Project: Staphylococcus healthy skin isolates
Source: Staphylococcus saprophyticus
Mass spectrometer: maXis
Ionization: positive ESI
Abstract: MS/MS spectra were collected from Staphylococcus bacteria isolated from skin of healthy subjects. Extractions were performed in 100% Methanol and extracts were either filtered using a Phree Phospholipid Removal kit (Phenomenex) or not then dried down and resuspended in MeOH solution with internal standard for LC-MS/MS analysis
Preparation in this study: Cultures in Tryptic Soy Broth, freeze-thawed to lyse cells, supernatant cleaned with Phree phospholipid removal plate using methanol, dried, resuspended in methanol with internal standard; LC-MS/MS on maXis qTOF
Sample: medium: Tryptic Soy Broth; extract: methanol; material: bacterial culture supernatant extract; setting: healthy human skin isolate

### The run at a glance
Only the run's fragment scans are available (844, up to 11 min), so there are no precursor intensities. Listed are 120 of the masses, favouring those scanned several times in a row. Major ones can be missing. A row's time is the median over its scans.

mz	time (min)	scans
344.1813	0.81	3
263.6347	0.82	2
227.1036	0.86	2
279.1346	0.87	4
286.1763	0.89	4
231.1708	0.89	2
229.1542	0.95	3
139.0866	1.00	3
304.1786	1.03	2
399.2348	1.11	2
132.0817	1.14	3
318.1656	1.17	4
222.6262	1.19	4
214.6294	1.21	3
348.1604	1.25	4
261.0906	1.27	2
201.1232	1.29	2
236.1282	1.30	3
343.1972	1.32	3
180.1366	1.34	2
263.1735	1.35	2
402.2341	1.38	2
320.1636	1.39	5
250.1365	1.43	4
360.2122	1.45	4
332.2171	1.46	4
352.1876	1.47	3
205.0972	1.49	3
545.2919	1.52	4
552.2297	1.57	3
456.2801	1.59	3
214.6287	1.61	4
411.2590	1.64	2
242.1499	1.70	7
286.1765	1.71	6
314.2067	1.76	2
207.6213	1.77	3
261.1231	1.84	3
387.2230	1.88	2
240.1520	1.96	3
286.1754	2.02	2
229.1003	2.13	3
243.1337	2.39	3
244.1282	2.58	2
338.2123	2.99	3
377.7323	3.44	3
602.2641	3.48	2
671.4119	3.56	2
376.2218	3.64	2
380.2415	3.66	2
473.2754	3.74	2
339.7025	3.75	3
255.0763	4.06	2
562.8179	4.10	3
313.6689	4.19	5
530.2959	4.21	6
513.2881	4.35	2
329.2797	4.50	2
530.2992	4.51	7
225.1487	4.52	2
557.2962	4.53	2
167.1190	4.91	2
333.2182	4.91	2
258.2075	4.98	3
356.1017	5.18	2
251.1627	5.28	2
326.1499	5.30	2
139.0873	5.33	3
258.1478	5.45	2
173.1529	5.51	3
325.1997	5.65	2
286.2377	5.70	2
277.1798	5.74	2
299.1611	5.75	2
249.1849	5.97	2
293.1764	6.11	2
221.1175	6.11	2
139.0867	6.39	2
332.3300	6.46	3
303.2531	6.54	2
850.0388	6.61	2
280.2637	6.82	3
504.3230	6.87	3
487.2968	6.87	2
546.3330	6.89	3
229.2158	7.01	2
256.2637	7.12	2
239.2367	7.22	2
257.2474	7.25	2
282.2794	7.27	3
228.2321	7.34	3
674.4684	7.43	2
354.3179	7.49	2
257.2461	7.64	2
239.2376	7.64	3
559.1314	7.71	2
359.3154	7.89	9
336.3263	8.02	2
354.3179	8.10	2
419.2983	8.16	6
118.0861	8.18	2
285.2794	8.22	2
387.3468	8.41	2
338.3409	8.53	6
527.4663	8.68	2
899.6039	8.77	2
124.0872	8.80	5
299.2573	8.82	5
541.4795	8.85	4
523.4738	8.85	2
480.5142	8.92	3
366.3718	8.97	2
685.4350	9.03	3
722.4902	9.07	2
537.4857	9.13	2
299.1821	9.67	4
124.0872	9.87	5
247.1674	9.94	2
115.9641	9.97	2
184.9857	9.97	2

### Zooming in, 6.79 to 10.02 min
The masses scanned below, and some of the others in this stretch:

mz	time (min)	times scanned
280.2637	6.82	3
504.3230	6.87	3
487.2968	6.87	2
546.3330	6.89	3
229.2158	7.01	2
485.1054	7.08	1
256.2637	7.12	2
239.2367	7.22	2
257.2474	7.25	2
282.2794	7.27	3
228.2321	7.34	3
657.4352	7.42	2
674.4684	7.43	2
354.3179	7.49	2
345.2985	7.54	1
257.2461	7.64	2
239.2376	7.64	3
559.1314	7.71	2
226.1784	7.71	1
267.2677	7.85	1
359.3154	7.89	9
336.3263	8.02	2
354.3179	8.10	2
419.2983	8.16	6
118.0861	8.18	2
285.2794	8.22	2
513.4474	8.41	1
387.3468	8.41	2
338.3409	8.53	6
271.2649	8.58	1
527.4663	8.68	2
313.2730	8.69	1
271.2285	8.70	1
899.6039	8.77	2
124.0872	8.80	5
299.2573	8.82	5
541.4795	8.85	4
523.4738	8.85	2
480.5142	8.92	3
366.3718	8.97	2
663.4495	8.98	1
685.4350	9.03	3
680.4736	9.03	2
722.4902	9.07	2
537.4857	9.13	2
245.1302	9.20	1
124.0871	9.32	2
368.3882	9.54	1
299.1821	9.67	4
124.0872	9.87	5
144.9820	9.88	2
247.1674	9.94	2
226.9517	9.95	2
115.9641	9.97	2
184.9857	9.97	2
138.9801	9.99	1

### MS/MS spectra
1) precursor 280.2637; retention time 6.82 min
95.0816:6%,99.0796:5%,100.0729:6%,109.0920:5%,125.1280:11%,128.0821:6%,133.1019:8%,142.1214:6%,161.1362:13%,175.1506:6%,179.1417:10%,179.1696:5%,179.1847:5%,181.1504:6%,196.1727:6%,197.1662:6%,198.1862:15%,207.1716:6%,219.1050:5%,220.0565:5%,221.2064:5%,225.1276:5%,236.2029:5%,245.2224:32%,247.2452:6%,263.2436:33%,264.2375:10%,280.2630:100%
Ion formula C18H34NO+; adduct and structure open. This scan alone may not settle the call.

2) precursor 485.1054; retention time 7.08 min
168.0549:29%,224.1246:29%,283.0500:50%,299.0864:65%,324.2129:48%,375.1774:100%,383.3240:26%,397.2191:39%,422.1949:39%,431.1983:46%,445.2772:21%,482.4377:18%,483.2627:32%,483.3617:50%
Best ion formula, uncertain: C23H21F3N2NaO3S+. Another ion of the same compound would help confirm this.

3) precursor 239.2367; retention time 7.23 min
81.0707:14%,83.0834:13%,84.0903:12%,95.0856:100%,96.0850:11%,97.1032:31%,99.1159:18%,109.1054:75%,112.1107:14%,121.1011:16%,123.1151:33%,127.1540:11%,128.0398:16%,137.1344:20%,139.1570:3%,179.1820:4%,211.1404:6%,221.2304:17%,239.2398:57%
Small ions: 99.1159 C7H15+, 81.0707 C6H9+.

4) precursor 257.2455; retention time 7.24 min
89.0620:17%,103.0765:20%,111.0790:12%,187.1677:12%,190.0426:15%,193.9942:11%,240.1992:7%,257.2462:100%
Peaks explained: 187.1677 C11H23O2+, 103.0765 C5H11O2+. Best ion formula, uncertain: C16H33O2+.

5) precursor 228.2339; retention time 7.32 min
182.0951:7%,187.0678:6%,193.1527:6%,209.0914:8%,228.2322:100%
Best ion formula, uncertain: C14H30NO+. This scan alone may not settle the call.

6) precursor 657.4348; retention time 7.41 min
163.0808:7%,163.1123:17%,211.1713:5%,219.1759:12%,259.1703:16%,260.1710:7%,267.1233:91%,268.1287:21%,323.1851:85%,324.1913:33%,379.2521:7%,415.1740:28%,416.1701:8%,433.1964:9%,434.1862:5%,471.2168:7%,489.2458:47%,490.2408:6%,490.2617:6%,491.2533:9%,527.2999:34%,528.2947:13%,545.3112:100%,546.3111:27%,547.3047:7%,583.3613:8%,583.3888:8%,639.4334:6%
Assigned product ions: 545.3112 C31H45O8+, 527.2999 C31H43O7+, 489.2458 C27H37O8+, 415.1740 C23H27O7+, 323.1851 C18H27O5+, 267.1233 C14H19O5+. [M+H]+ of C39H60O8; best candidate, uncertain: CC(C)(C)c1cc(CCC(=O)OCC(CO)(CO)COC(=O)CCc2cc(C(C)(C)C)c(O)c(C(C)(C)C)c2)cc(C(C)(C)C)c1O. (p = 0.56).
Chance of each structure for C39H60O8 [M+H]+: CC(C)(C)c1cc(CCC(=O)OCC(CO)(CO)COC(=O)CCc2cc(C(C)(C)C)c(O)c(C(C)(C)C)c2)cc(C(C)(C)C)c1O, p=0.56; CC(C)(C)c1cc(CCC(=O)OCC(C)(COC(=O)CCc2cc(C(C)(C)C)c(O)c(C(C)(C)C)c2)C(O)O)cc(C(C)(C)C)c1O, p=0.04; something else, p=0.40

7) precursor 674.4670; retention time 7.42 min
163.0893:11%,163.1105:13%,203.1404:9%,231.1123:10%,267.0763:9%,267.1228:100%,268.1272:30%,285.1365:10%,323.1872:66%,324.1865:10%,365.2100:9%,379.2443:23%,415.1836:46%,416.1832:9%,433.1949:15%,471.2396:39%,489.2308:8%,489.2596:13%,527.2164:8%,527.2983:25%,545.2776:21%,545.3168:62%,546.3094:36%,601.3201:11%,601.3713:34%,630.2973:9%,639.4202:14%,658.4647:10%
Best ion formula, uncertain: C39H64NO8+. This scan alone may not settle the call. (p = 0.86)

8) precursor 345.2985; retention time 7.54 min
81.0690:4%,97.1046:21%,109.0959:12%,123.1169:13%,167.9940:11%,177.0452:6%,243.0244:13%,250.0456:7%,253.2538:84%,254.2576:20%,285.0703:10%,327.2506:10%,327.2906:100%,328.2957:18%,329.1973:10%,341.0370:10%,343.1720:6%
Probably MG 17:0, C20H40O4, as [M+H]+. (p = 0.76)

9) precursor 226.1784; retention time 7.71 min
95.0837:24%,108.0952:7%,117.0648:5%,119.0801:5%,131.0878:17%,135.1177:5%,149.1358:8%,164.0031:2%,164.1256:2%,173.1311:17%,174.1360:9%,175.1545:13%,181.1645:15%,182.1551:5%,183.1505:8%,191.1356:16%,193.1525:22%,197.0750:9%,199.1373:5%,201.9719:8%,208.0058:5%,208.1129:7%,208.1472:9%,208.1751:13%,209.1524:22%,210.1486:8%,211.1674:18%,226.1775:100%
Best ion formula, uncertain: C13H24NO2+. This scan alone may not settle the call.

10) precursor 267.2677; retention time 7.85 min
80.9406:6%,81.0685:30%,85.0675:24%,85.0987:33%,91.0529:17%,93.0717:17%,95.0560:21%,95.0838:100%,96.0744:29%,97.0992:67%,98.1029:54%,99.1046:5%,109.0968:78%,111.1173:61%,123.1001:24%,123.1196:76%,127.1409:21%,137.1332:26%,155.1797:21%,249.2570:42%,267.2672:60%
Peaks explained: 97.0992 C7H13+, 95.0838 C7H11+. C18H35O+; most likely C18H34O as [M+H]+. No structure assigned.

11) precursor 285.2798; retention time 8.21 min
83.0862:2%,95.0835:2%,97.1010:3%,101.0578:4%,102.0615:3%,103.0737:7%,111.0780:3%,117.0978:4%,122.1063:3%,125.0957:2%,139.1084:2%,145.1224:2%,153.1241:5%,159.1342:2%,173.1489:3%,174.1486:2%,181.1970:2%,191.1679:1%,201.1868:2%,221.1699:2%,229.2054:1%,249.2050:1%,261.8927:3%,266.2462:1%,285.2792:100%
Ion formula C18H37O2+; adduct and structure open. This scan alone may not settle the call.

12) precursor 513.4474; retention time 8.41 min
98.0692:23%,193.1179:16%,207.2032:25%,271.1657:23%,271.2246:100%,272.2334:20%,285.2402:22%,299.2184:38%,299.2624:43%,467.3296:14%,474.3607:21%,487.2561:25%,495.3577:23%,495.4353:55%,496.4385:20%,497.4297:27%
Peaks explained: 495.4353 C31H59O4+, 271.2246 C16H31O3+. Best ion formula, uncertain: C31H61O5+.

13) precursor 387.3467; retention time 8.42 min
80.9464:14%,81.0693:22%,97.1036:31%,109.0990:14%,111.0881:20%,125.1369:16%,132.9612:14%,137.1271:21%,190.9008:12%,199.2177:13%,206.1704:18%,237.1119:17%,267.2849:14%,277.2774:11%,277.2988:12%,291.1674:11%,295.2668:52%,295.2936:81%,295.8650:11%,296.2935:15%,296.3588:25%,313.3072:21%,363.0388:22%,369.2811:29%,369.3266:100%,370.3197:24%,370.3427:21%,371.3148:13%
Best ion formula, uncertain: C23H47O4+. This scan alone may not settle the call. Much of the strong signal is not assigned to this ion.

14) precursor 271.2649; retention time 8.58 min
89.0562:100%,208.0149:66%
Best ion formula, uncertain: C17H35O2+. This scan alone may not settle the call.

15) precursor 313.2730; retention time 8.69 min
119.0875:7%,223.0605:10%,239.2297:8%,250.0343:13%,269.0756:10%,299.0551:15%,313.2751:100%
Best ion formula, uncertain: C19H37O3+. This scan alone may not settle the call.

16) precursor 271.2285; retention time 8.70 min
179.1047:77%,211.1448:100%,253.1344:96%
Ion formula C16H31O3+; adduct and structure open. Possibly formed in the source.

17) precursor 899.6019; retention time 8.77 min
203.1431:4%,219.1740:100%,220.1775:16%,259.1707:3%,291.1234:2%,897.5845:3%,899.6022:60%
Best ion formula, uncertain: C56H83O9+. (p = 0.67).
Chance of each structure for C56H84O10 [M+H-H2O]+: CC(C)(C)c1cc(CCC(=O)OCC(CO)(COC(=O)CCc2cc(C(C)(C)C)c(O)c(C(C)(C)C)c2)COC(=O)CCc2cc(C(C)(C)C)c(O)c(C(C)(C)C)c2)cc(C(C)(C)C)c1O, p=0.32; something else, p=0.68

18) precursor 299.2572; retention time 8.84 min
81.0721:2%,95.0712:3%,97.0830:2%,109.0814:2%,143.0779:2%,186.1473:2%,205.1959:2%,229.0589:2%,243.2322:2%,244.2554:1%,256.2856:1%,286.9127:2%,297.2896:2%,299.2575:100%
Best ion formula, uncertain: C18H35O3+. This scan alone may not settle the call.

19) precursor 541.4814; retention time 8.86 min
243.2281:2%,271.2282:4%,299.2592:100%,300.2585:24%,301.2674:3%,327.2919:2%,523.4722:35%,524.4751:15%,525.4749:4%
Fragment formulas: 523.4722 C33H63O4+, 299.2592 C18H35O3+, 271.2282 C16H31O3+. C33H65O5+; most likely C33H64O5 as [M+H]+. No structure assigned. (p = 0.97)

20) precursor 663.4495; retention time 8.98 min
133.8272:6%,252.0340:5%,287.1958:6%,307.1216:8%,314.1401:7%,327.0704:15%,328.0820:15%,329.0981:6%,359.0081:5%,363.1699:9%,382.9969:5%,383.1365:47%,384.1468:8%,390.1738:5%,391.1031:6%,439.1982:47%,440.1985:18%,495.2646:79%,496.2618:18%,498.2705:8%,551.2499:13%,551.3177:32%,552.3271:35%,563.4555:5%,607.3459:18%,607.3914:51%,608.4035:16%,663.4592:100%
Peaks explained: 607.3914 C38H56O4P+, 495.2646 C30H40O4P+, 383.1365 C22H24O4P+. [M+H]+ of C42H63O4P, probably Tris(2,4-di-tert-butylphenyl)phosphate, CC(C)(C)c1ccc(OP(=O)(Oc2ccc(C(C)(C)C)cc2C(C)(C)C)Oc2ccc(C(C)(C)C)cc2C(C)(C)C)c(C(C)(C)C)c1. (p = 0.78). Class: Organic phosphoric acids and derivatives.
Chance of each structure for C42H63O4P [M+H]+: Tris(2,4-di-tert-butylphenyl)phosphate, CC(C)(C)c1ccc(OP(=O)(Oc2ccc(C(C)(C)C)cc2C(C)(C)C)Oc2ccc(C(C)(C)C)cc2C(C)(C)C)c(C(C)(C)C)c1, p=0.78; something else, p=0.22

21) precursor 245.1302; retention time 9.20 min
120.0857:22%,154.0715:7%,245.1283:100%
Best ion formula, uncertain: C14H17N2O2+. This scan alone may not settle the call.

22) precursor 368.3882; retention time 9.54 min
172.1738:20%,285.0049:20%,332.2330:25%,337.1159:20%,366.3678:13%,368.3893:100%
Best ion formula, uncertain: C24H50NO+. This scan alone may not settle the call.

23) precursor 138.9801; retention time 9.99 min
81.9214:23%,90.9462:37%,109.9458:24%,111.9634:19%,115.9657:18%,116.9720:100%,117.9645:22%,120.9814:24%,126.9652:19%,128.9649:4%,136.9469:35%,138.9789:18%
Likely inorganic or metal-containing ion. This scan alone may not settle the call. (p = 0.73)

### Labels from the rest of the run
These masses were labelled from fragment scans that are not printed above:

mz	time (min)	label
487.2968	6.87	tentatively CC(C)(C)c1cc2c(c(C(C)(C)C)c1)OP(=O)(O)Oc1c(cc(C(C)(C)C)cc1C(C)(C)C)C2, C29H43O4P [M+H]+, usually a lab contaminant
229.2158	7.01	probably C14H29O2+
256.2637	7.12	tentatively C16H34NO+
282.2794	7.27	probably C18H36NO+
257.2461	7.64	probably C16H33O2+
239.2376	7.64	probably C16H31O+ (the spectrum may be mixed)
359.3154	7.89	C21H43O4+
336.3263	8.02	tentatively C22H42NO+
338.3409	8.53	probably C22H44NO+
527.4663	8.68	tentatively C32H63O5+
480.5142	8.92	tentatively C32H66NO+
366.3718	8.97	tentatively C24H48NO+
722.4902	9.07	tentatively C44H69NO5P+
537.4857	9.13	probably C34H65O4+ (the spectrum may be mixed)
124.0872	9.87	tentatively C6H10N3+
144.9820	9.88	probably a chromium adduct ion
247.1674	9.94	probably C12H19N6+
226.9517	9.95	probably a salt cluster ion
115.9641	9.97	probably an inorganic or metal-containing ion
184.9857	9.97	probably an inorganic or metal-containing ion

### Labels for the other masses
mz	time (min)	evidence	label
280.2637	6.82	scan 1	probably C18H34NO+
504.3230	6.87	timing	probably [M+NH4]+ of the molecule that gives 487.2968 (C29H43O4P), usually a lab contaminant
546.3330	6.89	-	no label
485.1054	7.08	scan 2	tentatively C23H21F3N2NaO3S+
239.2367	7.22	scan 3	no label
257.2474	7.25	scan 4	tentatively C16H33O2+
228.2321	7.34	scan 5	tentatively C14H30NO+
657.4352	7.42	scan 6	tentatively CC(C)(C)c1cc(CCC(=O)OCC(CO)(CO)COC(=O)CCc2cc(C(C)(C)C)c(O)c(C(C)(C)C)c2)cc(C(C)(C)C)c1O, C39H60O8 [M+H]+, usually a lab contaminant
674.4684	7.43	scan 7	tentatively C39H64NO8+
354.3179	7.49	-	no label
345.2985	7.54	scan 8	likely MG 17:0, C20H40O4 [M+H]+
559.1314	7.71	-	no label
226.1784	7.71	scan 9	tentatively C13H24NO2+
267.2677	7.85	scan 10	probably C18H34O [M+H]+
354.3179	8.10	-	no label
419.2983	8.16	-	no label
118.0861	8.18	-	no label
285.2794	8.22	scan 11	probably C18H37O2+
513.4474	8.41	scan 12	tentatively C31H61O5+
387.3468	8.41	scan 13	tentatively C23H47O4+ (the spectrum may be mixed)
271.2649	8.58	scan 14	tentatively C17H35O2+
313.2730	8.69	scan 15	tentatively C19H37O3+
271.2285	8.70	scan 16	probably C16H31O3+
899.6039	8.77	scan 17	tentatively C56H83O9+
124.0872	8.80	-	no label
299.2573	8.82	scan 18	tentatively C18H35O3+
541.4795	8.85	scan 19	probably C33H64O5 [M+H]+
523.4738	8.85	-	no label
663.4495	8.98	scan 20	likely Tris(2,4-di-tert-butylphenyl)phosphate, C42H63O4P [M+H]+, usually a lab contaminant
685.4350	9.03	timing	probably [M+Na]+ of the molecule that gives 663.4495 (likely Tris(2,4-di-tert-butylphenyl)phosphate), usually a lab contaminant
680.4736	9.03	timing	probably [M+NH4]+ of the molecule that gives 663.4495 (likely Tris(2,4-di-tert-butylphenyl)phosphate), usually a lab contaminant
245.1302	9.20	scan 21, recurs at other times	tentatively C14H17N2O2+ (perhaps background, or a peak's tail)
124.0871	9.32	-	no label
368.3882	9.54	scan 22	tentatively C24H50NO+
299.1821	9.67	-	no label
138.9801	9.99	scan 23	probably an inorganic or metal-containing ion

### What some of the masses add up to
- At 6.87 min, 2 masses probably come from one molecule, tentatively CC(C)(C)c1cc2c(c(C(C)(C)C)c1)OP(=O)(O)Oc1c(cc(C(C)(C)C)cc1C(C)(C)C)C2 (C29H43O4P), usually a lab contaminant: 487.2968 [M+H]+ and 504.3230 [M+NH4]+.
- At 8.98 min, 3 masses probably come from one molecule, likely Tris(2,4-di-tert-butylphenyl)phosphate (C42H63O4P), usually a lab contaminant: 663.4495 [M+H]+, 685.4350 [M+Na]+ and 680.4736 [M+NH4]+.